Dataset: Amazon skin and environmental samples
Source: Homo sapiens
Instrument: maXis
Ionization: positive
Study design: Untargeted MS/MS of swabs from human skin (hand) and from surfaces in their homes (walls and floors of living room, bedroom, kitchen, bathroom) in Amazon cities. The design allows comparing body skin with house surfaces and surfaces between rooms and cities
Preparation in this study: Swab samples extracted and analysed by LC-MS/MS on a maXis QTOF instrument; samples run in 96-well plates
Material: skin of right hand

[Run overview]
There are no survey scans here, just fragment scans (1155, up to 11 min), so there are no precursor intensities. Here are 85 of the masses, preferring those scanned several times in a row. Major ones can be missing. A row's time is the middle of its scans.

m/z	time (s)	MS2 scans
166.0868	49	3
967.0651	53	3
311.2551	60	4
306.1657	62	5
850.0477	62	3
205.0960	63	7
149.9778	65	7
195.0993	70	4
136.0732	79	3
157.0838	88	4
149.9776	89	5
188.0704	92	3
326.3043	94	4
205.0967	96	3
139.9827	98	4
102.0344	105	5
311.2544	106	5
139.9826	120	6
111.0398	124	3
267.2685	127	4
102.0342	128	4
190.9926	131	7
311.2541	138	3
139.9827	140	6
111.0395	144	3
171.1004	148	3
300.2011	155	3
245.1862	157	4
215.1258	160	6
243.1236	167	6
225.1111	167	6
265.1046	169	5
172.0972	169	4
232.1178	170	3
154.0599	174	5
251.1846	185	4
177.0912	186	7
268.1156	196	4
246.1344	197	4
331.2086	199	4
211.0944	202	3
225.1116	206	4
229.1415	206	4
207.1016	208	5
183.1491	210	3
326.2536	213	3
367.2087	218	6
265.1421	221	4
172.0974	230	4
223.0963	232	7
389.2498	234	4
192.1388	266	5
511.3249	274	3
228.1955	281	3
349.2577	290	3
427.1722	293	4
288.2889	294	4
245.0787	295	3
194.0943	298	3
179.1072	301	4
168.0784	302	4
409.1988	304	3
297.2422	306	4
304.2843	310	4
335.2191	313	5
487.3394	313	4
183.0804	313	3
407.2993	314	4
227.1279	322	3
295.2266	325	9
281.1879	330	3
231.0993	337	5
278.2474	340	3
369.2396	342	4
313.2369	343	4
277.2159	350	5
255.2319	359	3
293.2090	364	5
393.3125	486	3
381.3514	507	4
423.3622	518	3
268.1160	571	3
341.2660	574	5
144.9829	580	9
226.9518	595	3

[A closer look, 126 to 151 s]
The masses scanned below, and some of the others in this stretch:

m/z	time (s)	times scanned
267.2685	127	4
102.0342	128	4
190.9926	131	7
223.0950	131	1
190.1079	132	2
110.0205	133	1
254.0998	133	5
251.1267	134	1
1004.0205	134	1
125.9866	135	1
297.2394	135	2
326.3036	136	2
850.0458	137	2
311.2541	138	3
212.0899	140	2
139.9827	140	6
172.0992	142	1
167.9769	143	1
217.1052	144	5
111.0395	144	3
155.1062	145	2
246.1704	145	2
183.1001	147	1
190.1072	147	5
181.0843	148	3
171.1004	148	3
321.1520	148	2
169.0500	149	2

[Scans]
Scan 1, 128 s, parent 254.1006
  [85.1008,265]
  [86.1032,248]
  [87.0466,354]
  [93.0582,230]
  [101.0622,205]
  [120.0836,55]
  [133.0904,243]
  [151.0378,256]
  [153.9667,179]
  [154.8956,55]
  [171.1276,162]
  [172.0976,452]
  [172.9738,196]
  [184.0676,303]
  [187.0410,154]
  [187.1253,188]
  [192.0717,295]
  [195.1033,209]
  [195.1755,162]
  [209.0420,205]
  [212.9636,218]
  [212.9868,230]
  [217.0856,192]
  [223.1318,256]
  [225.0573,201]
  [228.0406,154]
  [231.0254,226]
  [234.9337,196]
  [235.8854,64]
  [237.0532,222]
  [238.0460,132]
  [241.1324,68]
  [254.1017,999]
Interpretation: Ion formula probably C10H17NNaO5+. This ion alone may not settle the call. Some main peaks are unassigned, so the spectrum may be mixed.

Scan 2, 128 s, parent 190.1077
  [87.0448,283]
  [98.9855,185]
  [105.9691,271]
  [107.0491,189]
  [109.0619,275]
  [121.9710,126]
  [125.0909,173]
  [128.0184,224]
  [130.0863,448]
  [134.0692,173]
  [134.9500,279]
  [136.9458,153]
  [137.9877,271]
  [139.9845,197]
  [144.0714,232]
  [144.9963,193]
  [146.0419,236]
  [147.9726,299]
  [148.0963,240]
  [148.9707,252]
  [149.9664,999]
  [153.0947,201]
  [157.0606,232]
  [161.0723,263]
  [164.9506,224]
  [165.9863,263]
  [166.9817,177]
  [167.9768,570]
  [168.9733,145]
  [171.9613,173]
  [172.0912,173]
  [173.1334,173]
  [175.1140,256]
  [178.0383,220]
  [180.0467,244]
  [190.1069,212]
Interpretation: Ion formula probably C8H16NO4+. Some main peaks are unassigned, so the spectrum may be mixed.

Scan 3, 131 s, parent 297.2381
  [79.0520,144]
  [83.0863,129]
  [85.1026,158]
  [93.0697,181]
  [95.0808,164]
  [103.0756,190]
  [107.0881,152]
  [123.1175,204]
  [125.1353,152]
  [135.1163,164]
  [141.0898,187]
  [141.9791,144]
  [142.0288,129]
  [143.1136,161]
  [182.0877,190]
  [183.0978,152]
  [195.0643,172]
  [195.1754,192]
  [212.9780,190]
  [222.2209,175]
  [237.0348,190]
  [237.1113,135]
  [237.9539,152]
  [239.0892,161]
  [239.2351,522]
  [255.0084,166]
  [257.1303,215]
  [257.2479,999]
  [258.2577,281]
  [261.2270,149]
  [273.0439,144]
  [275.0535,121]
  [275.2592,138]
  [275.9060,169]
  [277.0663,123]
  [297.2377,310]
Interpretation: Small ions: 123.1175 C9H15+, 93.0697 C7H9+, 83.0863 C6H11+.

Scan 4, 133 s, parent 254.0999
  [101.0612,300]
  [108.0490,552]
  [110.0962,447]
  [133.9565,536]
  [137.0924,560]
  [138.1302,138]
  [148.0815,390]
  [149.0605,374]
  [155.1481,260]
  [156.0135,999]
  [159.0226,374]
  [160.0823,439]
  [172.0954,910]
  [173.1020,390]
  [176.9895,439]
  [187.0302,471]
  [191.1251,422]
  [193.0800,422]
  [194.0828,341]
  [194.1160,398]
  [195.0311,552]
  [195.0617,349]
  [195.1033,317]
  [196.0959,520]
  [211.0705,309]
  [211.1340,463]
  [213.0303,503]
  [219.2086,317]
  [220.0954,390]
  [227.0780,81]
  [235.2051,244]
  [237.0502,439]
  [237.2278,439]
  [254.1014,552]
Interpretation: Ion formula probably C10H17NNaO5+. This ion alone may not settle the call. Some main peaks are unassigned, so the spectrum may be mixed.

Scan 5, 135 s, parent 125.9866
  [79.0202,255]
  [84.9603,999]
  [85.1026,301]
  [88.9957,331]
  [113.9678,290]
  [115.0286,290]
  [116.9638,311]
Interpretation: Ion formula probably C3H6Cl2N+. This scan alone may not settle the call.

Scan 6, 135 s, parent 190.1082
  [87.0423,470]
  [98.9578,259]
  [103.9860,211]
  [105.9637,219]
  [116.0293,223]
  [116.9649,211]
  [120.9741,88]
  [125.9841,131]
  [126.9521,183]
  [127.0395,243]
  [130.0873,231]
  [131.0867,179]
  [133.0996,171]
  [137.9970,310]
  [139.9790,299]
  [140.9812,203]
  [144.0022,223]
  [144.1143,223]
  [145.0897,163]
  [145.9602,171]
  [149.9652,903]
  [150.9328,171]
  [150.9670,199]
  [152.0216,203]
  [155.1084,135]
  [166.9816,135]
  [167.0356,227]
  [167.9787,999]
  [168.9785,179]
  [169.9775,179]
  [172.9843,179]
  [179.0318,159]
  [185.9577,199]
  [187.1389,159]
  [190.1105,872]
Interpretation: Precursor loses C2H4O2 to 130.0873. Small ions: 130.0873 C6H12NO2+.

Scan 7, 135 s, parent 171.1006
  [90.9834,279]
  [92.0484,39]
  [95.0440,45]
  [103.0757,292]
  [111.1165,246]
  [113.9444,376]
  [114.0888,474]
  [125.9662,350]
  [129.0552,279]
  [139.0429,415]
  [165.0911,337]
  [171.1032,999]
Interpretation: Small ions: 129.0552 C6H9O3+, 111.1165 C8H15+, 103.0757 C5H11O2+.

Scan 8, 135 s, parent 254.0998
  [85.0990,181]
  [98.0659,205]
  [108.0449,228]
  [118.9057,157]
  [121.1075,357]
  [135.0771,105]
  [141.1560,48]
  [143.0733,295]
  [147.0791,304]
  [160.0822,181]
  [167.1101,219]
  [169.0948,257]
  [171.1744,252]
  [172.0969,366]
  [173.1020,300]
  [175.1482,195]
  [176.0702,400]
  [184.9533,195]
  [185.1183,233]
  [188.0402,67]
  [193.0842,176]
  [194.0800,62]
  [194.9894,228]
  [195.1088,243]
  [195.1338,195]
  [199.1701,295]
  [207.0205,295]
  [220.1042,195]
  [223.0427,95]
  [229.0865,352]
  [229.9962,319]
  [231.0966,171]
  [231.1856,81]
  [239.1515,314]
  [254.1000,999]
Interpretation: Ion formula probably C10H17NNaO5+. This ion alone may not settle the call. Some main peaks are unassigned, so the spectrum may be mixed.

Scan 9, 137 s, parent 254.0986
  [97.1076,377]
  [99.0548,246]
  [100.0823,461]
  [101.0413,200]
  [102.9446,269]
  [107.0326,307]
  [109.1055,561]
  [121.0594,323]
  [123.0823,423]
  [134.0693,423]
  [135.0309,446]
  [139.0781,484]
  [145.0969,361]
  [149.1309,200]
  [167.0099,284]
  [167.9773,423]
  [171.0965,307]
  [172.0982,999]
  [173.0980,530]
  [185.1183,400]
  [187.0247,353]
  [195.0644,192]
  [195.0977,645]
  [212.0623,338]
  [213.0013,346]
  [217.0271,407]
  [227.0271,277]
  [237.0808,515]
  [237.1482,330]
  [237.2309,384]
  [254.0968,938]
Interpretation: Not annotated.

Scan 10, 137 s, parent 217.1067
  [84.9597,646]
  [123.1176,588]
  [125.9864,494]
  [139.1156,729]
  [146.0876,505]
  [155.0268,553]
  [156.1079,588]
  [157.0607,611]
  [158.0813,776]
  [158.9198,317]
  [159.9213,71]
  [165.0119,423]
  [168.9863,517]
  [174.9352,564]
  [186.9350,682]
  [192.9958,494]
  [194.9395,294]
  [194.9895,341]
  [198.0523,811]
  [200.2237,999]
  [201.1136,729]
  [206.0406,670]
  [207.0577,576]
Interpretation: Small ions: 157.0607 C6H9N2O3+.

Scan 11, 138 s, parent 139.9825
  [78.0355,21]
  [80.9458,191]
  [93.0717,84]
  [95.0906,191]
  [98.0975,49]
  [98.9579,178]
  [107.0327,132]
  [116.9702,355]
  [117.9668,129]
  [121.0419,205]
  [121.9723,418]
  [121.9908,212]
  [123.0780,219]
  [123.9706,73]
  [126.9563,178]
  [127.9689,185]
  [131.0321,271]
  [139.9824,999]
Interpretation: Precursor loses H2O to 121.9723.

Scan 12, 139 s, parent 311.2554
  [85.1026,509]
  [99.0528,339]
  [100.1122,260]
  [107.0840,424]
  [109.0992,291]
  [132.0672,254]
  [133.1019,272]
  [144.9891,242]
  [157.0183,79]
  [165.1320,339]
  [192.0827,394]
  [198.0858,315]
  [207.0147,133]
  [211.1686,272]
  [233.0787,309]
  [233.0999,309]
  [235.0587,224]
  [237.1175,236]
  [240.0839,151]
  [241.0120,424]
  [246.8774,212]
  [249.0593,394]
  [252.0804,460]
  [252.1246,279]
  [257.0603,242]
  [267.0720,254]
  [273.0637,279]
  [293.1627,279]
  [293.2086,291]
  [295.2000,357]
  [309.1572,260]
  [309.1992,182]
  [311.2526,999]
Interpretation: Small ions: 100.1122 C6H14N+.

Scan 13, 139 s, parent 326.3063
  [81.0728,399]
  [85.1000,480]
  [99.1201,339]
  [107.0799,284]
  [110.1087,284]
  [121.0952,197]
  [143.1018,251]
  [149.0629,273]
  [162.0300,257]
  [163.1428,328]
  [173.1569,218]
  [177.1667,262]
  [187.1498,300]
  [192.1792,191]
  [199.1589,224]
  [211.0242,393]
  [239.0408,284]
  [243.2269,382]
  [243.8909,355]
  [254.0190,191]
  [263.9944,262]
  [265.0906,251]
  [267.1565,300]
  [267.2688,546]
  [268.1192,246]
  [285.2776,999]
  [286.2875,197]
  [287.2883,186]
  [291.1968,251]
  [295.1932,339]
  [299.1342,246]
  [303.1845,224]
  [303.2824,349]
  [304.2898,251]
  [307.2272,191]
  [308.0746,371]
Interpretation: Ion formula C20H40NO2+; adduct and structure open. Some main peaks are unassigned, so the spectrum may be mixed.

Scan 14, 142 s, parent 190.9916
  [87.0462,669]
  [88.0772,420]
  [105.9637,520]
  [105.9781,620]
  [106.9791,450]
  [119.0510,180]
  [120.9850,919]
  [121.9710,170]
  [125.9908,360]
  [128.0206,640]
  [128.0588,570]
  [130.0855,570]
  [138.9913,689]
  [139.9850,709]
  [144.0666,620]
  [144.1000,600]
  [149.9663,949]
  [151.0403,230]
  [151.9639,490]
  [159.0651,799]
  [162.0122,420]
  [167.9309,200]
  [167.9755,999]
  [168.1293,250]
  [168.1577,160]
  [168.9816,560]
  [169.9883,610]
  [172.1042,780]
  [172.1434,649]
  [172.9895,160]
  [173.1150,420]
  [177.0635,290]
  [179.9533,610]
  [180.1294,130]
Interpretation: Unknown.

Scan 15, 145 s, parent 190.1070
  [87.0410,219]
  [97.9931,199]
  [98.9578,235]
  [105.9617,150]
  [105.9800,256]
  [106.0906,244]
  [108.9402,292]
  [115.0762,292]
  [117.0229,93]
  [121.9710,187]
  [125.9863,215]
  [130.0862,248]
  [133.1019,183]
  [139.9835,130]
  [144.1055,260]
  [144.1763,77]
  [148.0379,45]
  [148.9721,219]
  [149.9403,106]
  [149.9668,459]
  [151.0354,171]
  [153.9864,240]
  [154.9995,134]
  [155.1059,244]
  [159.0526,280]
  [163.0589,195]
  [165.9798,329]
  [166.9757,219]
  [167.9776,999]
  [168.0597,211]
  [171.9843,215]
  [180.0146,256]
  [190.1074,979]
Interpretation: Ion formula C8H16NO4+; adduct and structure open. This scan alone may not settle the call. Some main peaks are unassigned, so the spectrum may be mixed.

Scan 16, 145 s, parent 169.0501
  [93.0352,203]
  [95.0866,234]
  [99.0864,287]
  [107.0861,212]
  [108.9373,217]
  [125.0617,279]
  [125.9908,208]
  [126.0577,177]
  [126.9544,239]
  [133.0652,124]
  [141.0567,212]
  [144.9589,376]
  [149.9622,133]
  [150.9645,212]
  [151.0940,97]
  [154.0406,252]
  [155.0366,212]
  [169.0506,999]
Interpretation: Ion formula C8H9O4+; adduct and structure open. This scan alone may not settle the call. Some main peaks are unassigned, so the spectrum may be mixed.

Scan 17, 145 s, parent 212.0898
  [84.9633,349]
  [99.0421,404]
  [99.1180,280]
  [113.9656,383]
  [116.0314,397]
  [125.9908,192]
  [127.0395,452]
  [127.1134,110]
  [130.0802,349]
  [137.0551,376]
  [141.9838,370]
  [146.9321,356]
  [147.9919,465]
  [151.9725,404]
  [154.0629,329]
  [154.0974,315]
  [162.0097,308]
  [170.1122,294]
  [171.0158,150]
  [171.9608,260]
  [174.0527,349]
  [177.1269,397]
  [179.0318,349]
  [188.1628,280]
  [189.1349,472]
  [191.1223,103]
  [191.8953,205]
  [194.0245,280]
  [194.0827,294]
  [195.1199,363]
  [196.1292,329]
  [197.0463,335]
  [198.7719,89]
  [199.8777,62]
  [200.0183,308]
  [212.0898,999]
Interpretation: Ion formula probably C8H15NNaO4+. This ion alone may not settle the call. Some main peaks are unassigned, so the spectrum may be mixed.

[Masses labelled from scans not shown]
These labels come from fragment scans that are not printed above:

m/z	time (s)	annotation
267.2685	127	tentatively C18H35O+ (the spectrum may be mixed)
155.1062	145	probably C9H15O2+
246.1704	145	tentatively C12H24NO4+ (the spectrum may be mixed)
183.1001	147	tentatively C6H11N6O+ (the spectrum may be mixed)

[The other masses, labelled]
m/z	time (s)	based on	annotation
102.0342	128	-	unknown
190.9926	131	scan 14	unknown
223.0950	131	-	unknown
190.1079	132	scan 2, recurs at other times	tentatively C8H16NO4+ (the spectrum may be mixed) (perhaps background, or a peak's tail)
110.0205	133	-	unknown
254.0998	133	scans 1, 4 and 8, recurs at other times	tentatively C10H17NNaO5+ (the spectrum may be mixed) (perhaps background, or a peak's tail)
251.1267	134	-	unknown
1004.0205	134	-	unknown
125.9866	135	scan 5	tentatively C3H6Cl2N+
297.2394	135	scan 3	unknown
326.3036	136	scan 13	probably C20H40NO2+ (the spectrum may be mixed)
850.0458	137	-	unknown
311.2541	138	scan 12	unknown
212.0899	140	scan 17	tentatively C8H15NNaO4+ (the spectrum may be mixed)
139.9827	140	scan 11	unknown
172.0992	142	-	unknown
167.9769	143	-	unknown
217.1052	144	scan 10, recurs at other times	unknown (perhaps background, or a peak's tail)
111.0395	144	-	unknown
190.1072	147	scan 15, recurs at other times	probably C8H16NO4+ (the spectrum may be mixed) (perhaps background, or a peak's tail)
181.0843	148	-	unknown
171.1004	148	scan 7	unknown
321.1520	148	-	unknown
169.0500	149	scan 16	probably C8H9O4+ (the spectrum may be mixed)